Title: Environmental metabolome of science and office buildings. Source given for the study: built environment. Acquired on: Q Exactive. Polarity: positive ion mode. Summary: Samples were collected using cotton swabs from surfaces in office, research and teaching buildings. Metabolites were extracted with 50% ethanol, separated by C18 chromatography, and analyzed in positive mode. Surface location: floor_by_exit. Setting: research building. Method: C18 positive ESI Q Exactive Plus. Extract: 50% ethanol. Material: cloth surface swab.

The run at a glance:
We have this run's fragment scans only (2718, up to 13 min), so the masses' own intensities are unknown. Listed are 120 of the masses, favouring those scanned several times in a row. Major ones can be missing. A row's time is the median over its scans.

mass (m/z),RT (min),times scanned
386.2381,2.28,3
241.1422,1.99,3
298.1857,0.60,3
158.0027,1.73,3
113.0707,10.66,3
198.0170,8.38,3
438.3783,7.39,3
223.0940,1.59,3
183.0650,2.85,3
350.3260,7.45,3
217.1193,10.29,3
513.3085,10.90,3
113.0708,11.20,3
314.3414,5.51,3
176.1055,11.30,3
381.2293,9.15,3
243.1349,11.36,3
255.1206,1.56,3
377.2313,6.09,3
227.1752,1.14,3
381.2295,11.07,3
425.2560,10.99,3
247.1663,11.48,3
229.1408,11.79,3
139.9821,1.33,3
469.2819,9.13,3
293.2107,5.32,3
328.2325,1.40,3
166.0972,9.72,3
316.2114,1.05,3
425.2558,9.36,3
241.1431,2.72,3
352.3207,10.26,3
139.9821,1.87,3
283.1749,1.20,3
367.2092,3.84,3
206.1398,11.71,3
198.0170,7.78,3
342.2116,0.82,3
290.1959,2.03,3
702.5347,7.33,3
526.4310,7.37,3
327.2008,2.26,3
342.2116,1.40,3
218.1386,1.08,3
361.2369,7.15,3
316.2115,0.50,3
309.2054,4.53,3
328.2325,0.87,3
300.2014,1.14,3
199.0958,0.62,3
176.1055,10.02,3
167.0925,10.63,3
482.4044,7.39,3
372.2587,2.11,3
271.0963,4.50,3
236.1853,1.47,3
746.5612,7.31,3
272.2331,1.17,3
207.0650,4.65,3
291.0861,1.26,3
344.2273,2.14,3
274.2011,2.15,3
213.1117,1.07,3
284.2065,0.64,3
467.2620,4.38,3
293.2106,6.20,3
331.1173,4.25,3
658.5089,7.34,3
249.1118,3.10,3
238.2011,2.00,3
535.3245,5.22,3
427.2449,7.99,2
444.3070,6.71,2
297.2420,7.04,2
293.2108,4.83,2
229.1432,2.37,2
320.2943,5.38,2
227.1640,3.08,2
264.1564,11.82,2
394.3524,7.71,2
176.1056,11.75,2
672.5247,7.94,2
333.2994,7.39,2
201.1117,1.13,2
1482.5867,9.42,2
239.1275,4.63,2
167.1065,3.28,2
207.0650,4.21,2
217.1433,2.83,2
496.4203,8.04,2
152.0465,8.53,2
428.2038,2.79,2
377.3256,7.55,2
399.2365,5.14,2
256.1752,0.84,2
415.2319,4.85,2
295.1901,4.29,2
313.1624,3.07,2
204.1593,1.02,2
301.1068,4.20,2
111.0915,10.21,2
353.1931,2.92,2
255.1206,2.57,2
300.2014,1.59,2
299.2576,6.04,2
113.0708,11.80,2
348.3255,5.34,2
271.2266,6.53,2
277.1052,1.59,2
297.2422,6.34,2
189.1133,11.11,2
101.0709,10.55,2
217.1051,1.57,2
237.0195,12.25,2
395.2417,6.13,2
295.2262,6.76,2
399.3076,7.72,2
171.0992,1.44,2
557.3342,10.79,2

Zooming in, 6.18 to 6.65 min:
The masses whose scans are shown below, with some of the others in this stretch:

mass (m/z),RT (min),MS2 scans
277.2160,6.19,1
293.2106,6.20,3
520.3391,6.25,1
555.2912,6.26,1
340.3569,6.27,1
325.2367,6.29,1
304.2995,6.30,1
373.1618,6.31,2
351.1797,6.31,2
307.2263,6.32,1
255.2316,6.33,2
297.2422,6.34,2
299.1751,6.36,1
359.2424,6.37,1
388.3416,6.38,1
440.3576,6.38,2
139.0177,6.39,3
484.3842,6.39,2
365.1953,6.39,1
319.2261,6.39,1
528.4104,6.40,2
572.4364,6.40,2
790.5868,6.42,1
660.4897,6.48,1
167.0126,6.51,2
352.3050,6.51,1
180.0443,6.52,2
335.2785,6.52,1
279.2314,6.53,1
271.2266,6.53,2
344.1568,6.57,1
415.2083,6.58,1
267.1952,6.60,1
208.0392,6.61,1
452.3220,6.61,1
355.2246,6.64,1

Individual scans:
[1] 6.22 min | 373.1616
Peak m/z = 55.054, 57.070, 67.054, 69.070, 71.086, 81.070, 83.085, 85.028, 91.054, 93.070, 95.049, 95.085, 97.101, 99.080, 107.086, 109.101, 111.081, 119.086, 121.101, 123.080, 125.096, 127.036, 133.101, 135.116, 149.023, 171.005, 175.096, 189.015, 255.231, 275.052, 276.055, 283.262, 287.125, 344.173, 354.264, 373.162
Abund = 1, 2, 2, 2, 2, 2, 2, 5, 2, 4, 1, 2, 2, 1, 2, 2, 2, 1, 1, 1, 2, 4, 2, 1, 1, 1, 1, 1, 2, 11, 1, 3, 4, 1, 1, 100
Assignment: C19H26NaO6+; most likely C19H26O6 as [M+Na]+. No structure assigned.
Fragment ions: 55.054: C4H7+; 57.070: C4H9+; 67.054: C5H7+; 69.070: C5H9+; 71.086: C5H11+; 81.070: C6H9+; 83.085: C6H11+; 85.028: C4H5O2+; 91.054: C7H7+; 93.070: C7H9+; 95.049: C6H7O+; 95.085: C7H11+; 97.101: C7H13+; 99.080: C6H11O+; 107.086: C8H11+; 109.101: C8H13+; 111.081: C7H11O+; 119.086: C9H11+; 121.101: C9H13+; 123.080: C8H11O+; 125.096: C8H13O+; 127.036: C4H8NaO3+; 133.101: C10H13+; 135.116: C10H15+; 149.023: C8H5O3+; 175.096: C8H15O4+; 189.015: C8H6NaO4+; 275.052: C12H12NaO6+ (loss of C7H14); 287.125: C15H20NaO4+ (loss of C4H6O2); 373.162: precursor

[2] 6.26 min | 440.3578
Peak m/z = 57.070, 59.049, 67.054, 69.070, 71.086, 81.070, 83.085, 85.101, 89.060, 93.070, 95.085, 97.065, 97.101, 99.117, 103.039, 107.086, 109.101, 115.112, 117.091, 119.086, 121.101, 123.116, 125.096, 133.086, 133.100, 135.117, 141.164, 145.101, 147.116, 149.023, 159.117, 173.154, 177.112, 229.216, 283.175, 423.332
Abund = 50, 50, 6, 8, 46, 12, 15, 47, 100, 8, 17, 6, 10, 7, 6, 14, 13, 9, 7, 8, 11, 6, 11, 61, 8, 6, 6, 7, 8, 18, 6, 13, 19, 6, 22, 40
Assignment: Tentatively CCCCCCCCCCOCCOCCOCCOCCOCCOCCO or a related isomer (C22H46O7, [M+NH4]+). Class: Organooxygen compounds.
Candidates for C22H46O7 [M+NH4]+, with the chance of each: CCCCCCCCCCOCCOCCOCCOCCOCCOCCO, p=0.13; CCCCCCCCOCC(C)OCC(C)OCCOCCOCCOCCO (in silico), p=0.07; none of these, p=0.80
Fragment ions: 57.070: C4H9+; 59.049: C3H7O+; 67.054: C5H7+; 69.070: C5H9+; 71.086: C5H11+; 81.070: C6H9+; 83.085: C6H11+; 85.101: C6H13+; 89.060: C4H9O2+; 93.070: C7H9+; 95.085: C7H11+; 97.065: C6H9O+; 97.101: C7H13+; 99.117: C7H15+; 103.039: C4H7O3+; 107.086: C8H11+; 109.101: C8H13+; 115.112: C7H15O+; 117.091: C6H13O2+; 119.086: C9H11+; 121.101: C9H13+; 123.116: C9H15+; 125.096: C8H13O+; 133.086: C6H13O3+; 133.100: C10H13+; 135.117: C10H15+; 141.164: C10H21+; 145.101: C11H13+; 147.116: C11H15+; 159.117: C12H15+; 173.154: C10H21O2+; 177.112: C8H17O4+; 229.216: C14H29O2+; 283.175: C12H27O7+; 423.332: C22H47O7+ (loss of NH3)

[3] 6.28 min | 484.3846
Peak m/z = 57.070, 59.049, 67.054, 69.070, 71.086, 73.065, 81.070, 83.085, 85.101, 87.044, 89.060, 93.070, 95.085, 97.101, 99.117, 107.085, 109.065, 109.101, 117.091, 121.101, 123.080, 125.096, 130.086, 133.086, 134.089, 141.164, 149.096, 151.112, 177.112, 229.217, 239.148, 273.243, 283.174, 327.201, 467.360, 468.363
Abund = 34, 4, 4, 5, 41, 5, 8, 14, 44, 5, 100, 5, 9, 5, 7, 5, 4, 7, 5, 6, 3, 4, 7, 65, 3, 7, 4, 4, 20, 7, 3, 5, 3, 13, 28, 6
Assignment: Tentatively CCCCCCCCCCOCCOCCOCCOCCOCCOCCOCCO or a related isomer (C24H50O8, [M+NH4]+). Class: Organooxygen compounds.
Fragment ions: 57.070: C4H9+; 67.054: C5H7+; 69.070: C5H9+; 71.086: C5H11+; 73.065: C4H9O+; 81.070: C6H9+; 83.085: C6H11+; 85.101: C6H13+; 87.044: C4H7O2+; 89.060: C4H9O2+; 93.070: C7H9+; 95.085: C7H11+; 97.101: C7H13+; 99.117: C7H15+; 107.085: C8H11+; 109.101: C8H13+; 117.091: C6H13O2+; 121.101: C9H13+; 133.086: C6H13O3+; 141.164: C10H21+; 151.112: C10H15O+; 177.112: C8H17O4+; 229.217: C14H29O2+; 327.201: C14H31O8+

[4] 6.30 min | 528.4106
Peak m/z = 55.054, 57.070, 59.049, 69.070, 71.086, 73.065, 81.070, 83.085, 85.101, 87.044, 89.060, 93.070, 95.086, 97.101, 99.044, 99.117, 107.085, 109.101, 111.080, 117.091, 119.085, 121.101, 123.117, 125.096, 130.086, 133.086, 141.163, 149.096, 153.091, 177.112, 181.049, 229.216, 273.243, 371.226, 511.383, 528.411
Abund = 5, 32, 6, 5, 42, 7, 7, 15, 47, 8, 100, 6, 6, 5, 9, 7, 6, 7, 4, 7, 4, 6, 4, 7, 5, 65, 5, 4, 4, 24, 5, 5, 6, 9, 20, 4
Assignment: Tentatively CCCCCCCCCCOCCOCCOCCOCCOCCOCCOCCOCCO or a related isomer (C26H54O9, [M+NH4]+). Class: Organooxygen compounds.
Fragment ions: 55.054: C4H7+; 57.070: C4H9+; 59.049: C3H7O+; 69.070: C5H9+; 71.086: C5H11+; 73.065: C4H9O+; 81.070: C6H9+; 83.085: C6H11+; 85.101: C6H13+; 87.044: C4H7O2+; 89.060: C4H9O2+; 93.070: C7H9+; 95.086: C7H11+; 97.101: C7H13+; 99.044: C5H7O2+; 99.117: C7H15+; 107.085: C8H11+; 109.101: C8H13+; 111.080: C7H11O+; 117.091: C6H13O2+; 121.101: C9H13+; 125.096: C8H13O+; 133.086: C6H13O3+; 141.163: C10H21+; 153.091: C9H13O2+; 177.112: C8H17O4+; 181.049: C9H9O4+; 229.216: C14H29O2+; 371.226: C16H35O9+; 511.383: C26H55O9+ (loss of NH3); 528.411: precursor

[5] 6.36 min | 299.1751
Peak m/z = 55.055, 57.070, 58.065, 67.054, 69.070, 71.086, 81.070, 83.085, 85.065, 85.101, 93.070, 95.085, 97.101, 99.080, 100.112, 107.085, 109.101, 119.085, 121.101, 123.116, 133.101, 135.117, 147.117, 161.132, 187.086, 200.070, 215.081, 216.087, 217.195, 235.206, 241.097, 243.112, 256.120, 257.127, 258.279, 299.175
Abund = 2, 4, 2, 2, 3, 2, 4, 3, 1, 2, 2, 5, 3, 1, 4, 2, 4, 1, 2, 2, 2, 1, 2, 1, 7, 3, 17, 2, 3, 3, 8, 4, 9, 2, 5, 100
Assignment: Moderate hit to 6PPD-quinone, CC(C)CC(C)NC1=CC(=O)C(Nc2ccccc2)=CC1=O; C18H22N2O2 as [M+H]+. The formula is firmer than the structure.
Fragment ions: 81.070: C6H9+; 83.085: C6H11+; 85.101: C6H13+; 93.070: C7H9+; 95.085: C7H11+; 97.101: C7H13+; 99.080: C6H11O+; 100.112: C6H14N+; 107.085: C8H11+; 109.101: C8H13+; 119.085: C9H11+; 121.101: C9H13+; 123.116: C9H15+; 133.101: C10H13+; 135.117: C10H15+; 147.117: C11H15+; 187.086: C11H11N2O+; 200.070: C12H10NO2+ (loss of C6H13N); 215.081: C12H11N2O2+ (loss of C6H12); 241.097: C14H13N2O2+ (loss of C4H10); 243.112: C14H15N2O2+ (loss of C4H8); 256.120: C15H16N2O2+•; 299.175: precursor

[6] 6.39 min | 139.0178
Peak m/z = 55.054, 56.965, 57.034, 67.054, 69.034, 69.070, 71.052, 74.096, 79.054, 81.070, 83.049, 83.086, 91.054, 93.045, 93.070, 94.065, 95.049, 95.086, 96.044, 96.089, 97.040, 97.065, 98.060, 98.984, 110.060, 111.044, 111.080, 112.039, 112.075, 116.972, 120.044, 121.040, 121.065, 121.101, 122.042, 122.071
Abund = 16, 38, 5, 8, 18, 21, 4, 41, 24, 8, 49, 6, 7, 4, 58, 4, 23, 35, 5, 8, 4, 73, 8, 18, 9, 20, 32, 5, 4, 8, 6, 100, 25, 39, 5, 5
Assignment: Low-mass fragments fit 55.054 C4H7+.

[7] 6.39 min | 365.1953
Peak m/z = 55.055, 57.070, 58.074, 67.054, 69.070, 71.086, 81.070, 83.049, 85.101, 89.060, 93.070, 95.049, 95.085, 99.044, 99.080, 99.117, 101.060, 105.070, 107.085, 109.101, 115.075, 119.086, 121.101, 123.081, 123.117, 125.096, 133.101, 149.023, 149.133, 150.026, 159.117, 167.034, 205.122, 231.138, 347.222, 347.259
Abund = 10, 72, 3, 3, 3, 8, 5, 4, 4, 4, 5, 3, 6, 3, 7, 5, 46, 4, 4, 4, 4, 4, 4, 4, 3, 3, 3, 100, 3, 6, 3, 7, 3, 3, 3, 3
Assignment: C20H29O6+; most likely C20H28O6 as [M+H]+. No structure assigned.
Fragment ions: 55.055: C4H7+; 57.070: C4H9+; 71.086: C5H11+; 81.070: C6H9+; 83.049: C5H7O+; 93.070: C7H9+; 95.085: C7H11+; 99.080: C6H11O+; 99.117: C7H15+; 101.060: C5H9O2+; 115.075: C6H11O2+; 119.086: C9H11+; 149.023: C8H5O3+; 167.034: C8H7O4+

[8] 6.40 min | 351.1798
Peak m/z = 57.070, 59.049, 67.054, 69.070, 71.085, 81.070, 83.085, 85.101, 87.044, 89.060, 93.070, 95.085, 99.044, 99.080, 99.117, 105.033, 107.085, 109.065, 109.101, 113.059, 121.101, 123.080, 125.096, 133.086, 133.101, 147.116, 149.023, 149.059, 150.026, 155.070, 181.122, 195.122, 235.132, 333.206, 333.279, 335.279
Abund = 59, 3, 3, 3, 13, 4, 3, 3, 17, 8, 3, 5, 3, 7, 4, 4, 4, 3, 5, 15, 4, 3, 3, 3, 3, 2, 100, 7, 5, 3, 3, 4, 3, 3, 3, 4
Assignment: Appears at about the same time as scan 1, and together they fit one molecule, C19H26O6, as [M+Na]+ there and [M+H]+ here. So this ion is probably C19H27O6+.
Fragment ions: 57.070: C4H9+; 71.085: C5H11+; 81.070: C6H9+; 87.044: C4H7O2+; 89.060: C4H9O2+; 95.085: C7H11+; 99.080: C6H11O+; 105.033: C7H5O+; 107.085: C8H11+; 109.101: C8H13+; 113.059: C6H9O2+; 149.023: C8H5O3+; 149.059: C9H9O2+; 195.122: C8H19O5+

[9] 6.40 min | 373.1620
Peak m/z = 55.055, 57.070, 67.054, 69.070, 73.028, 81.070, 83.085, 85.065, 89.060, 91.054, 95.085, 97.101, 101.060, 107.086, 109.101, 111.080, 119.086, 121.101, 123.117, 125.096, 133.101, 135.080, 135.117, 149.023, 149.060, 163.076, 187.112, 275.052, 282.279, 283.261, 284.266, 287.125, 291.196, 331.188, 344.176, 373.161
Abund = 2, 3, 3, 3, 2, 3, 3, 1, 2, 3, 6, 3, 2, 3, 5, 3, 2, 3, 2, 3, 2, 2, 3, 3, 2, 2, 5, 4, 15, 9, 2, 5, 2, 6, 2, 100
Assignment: Ion formula probably C19H26NaO6+.
Fragment ions: 55.055: C4H7+; 57.070: C4H9+; 67.054: C5H7+; 69.070: C5H9+; 73.028: C3H5O2+; 81.070: C6H9+; 83.085: C6H11+; 85.065: C5H9O+; 89.060: C4H9O2+; 91.054: C7H7+; 95.085: C7H11+; 97.101: C7H13+; 101.060: C5H9O2+; 107.086: C8H11+; 109.101: C8H13+; 111.080: C7H11O+; 119.086: C9H11+; 121.101: C9H13+; 123.117: C9H15+; 125.096: C8H13O+; 133.101: C10H13+; 135.080: C9H11O+; 135.117: C10H15+; 149.023: C8H5O3+; 149.060: C9H9O2+; 163.076: C10H11O2+; 187.112: C13H15O+; 275.052: C12H12NaO6+ (loss of C7H14); 287.125: C15H20NaO4+ (loss of C4H6O2); 373.161: precursor

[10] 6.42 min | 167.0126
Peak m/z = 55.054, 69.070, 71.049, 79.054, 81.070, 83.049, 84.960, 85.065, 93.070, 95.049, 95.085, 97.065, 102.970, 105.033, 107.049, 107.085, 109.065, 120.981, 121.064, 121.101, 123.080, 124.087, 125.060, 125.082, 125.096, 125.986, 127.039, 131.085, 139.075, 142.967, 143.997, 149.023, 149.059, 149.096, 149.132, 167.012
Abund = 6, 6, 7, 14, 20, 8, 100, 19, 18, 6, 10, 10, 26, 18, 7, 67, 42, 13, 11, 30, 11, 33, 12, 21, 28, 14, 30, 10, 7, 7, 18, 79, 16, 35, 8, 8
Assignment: Likely calcium adduct ion: CaC5H7N2O2+. A better scan would help confirm this.

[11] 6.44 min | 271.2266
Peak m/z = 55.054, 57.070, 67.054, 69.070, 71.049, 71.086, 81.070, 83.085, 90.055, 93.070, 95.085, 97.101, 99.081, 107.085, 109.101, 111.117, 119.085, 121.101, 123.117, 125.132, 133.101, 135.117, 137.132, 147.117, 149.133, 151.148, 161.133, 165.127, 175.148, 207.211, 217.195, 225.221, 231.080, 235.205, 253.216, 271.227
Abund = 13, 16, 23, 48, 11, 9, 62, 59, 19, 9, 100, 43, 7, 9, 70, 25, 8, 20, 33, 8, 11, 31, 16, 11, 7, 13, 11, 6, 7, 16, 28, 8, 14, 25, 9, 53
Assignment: C16H31O3+; most likely C16H30O3 as [M+H]+. No structure assigned.
Fragment ions: 55.054: C4H7+; 57.070: C4H9+; 67.054: C5H7+; 69.070: C5H9+; 71.049: C4H7O+; 71.086: C5H11+; 81.070: C6H9+; 83.085: C6H11+; 93.070: C7H9+; 95.085: C7H11+; 97.101: C7H13+; 99.081: C6H11O+; 107.085: C8H11+; 109.101: C8H13+; 111.117: C8H15+; 119.085: C9H11+; 121.101: C9H13+; 123.117: C9H15+; 125.132: C9H17+; 133.101: C10H13+; 135.117: C10H15+; 137.132: C10H17+; 147.117: C11H15+; 149.133: C11H17+; 151.148: C11H19+; 175.148: C13H19+; 207.211: C15H27+ (loss of CH2O2 + H2O); 217.195: C16H25+ (loss of 3 H2O); 225.221: C15H29O+ (loss of CH2O2); 235.205: C16H27O+ (loss of 2 H2O); 253.216: C16H29O2+ (loss of H2O); 271.227: precursor

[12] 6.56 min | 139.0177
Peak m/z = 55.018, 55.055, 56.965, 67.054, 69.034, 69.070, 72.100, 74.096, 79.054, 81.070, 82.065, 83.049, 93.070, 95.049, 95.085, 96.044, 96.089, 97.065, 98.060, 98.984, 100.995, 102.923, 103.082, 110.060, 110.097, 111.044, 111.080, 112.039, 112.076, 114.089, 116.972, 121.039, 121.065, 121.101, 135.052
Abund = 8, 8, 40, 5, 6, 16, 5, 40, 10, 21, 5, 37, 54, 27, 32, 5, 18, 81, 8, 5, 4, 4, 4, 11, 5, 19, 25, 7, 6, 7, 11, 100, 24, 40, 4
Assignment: Low-mass fragments fit 55.055 C4H7+.

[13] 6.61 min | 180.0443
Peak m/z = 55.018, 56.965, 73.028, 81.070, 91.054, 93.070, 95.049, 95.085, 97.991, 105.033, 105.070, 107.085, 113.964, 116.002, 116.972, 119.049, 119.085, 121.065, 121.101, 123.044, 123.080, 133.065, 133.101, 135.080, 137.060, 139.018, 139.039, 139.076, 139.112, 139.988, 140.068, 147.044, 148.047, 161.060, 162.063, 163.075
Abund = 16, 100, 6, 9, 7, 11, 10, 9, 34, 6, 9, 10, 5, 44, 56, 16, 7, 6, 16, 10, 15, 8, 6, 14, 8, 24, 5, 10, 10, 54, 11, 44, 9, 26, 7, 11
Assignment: Low-mass fragments fit 105.070 C8H9+, 73.028 C3H5O2+, 55.018 C3H3O+.

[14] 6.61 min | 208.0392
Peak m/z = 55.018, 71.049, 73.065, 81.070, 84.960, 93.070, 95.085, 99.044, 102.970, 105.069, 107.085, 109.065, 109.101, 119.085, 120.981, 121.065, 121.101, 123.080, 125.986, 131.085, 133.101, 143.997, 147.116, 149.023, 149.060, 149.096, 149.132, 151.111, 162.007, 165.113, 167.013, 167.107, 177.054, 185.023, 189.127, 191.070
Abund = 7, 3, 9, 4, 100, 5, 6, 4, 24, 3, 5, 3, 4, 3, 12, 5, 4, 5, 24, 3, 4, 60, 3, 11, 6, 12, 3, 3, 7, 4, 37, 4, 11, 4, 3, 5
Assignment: Likely calcium adduct ion: CaC7H10N3O2+. A better scan would help confirm this.

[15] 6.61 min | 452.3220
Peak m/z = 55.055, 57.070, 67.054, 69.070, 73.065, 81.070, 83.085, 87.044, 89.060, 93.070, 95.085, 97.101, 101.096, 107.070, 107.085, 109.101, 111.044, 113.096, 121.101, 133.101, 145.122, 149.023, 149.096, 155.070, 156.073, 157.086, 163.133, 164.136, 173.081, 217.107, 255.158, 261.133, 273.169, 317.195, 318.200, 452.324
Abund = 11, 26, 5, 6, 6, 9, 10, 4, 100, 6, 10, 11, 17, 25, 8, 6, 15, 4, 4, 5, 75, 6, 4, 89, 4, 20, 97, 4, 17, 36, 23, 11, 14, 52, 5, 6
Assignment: [M+NH4]+ of C22H42O8: Bis[2-(2-butoxyethoxy)ethyl] hexandioate, CCCCOCCOCCOC(=O)CCCCC(=O)OCCOCCOCCCC, or an isomer much like it.
Candidates for C22H42O8 [M+NH4]+, with the chance of each: Bis[2-(2-butoxyethoxy)ethyl] hexandioate, CCCCOCCOCCOC(=O)CCCCC(=O)OCCOCCOCCCC, p=0.46; bis[2-(2-butoxyethoxy)ethyl] 2-propylpropanedioate, CCCCOCCOCCOC(=O)C(CCC)C(=O)OCCOCCOCCCC, p=0.03; none of these, p=0.51
Fragment ions: 55.055: C4H7+; 57.070: C4H9+; 67.054: C5H7+; 69.070: C5H9+; 73.065: C4H9O+; 81.070: C6H9+; 83.085: C6H11+; 87.044: C4H7O2+; 89.060: C4H9O2+; 93.070: C7H9+; 95.085: C7H11+; 97.101: C7H13+; 101.096: C6H13O+; 107.070: C4H11O3+; 107.085: C8H11+; 109.101: C8H13+; 111.044: C6H7O2+; 113.096: C7H13O+; 121.101: C9H13+; 133.101: C10H13+; 145.122: C8H17O2+; 149.023: C8H5O3+; 155.070: C8H11O3+; 157.086: C8H13O3+; 163.133: C8H19O3+; 173.081: C8H13O4+; 217.107: C10H17O5+; 452.324: precursor

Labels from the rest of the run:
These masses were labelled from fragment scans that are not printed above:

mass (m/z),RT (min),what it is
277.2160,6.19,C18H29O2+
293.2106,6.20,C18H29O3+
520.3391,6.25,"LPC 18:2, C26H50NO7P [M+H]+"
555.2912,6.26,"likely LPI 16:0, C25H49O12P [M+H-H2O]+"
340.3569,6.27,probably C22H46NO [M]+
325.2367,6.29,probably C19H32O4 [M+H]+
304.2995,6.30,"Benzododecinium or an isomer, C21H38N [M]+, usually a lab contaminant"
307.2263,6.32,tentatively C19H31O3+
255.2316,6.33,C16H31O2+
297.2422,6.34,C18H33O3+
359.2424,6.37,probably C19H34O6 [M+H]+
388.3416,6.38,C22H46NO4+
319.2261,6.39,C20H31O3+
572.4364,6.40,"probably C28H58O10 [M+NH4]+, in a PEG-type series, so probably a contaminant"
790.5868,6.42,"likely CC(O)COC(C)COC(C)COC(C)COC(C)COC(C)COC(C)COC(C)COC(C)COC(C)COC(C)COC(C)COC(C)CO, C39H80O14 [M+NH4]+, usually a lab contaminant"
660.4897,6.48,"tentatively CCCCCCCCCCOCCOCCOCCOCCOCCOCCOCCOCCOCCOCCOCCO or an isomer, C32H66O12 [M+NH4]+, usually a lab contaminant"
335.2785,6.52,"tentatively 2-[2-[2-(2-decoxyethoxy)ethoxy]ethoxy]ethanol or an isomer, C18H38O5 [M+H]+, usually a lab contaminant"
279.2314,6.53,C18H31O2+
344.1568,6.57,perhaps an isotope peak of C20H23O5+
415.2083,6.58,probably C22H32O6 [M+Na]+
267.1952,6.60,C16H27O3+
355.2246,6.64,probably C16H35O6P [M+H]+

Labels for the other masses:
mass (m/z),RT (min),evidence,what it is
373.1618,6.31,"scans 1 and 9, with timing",probably [M+Na]+ of the molecule that gives 351.1797 (C19H26O6)
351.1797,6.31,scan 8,probably C19H26O6 [M+H]+
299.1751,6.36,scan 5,"tentatively 6PPD-quinone or an isomer, C18H22N2O2 [M+H]+, usually a lab contaminant"
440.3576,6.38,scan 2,"tentatively CCCCCCCCCCOCCOCCOCCOCCOCCOCCO or an isomer, C22H46O7 [M+NH4]+, usually a lab contaminant"
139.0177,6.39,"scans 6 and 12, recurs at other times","not assigned (perhaps background, or a peak's tail)"
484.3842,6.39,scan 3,"tentatively CCCCCCCCCCOCCOCCOCCOCCOCCOCCOCCO or an isomer, C24H50O8 [M+NH4]+, usually a lab contaminant"
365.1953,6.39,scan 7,probably C20H28O6 [M+H]+
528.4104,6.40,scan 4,"tentatively CCCCCCCCCCOCCOCCOCCOCCOCCOCCOCCOCCO or an isomer, C26H54O9 [M+NH4]+, usually a lab contaminant"
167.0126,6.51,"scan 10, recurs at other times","probably a calcium adduct ion (perhaps background, or a peak's tail)"
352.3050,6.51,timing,"probably [M+NH4]+ of the molecule that gives 335.2785 (C18H38O5), usually a lab contaminant"
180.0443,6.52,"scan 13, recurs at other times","not assigned (perhaps background, or a peak's tail)"
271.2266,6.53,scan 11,probably C16H30O3 [M+H]+
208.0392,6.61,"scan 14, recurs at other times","probably a calcium adduct ion (perhaps background, or a peak's tail)"
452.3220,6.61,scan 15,"Bis[2-(2-butoxyethoxy)ethyl] hexandioate or an isomer, C22H42O8 [M+NH4]+, usually a lab contaminant"

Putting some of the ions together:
- At 6.31 min, 2 masses probably come from one molecule, C19H26O6: 351.1797 [M+H]+ and 373.1618 [M+Na]+.
- At 6.52 min, 2 masses probably come from one molecule, tentatively 2-[2-[2-(2-decoxyethoxy)ethoxy]ethoxy]ethanol or an isomer (C18H38O5), usually a lab contaminant: 335.2785 [M+H]+ and 352.3050 [M+NH4]+.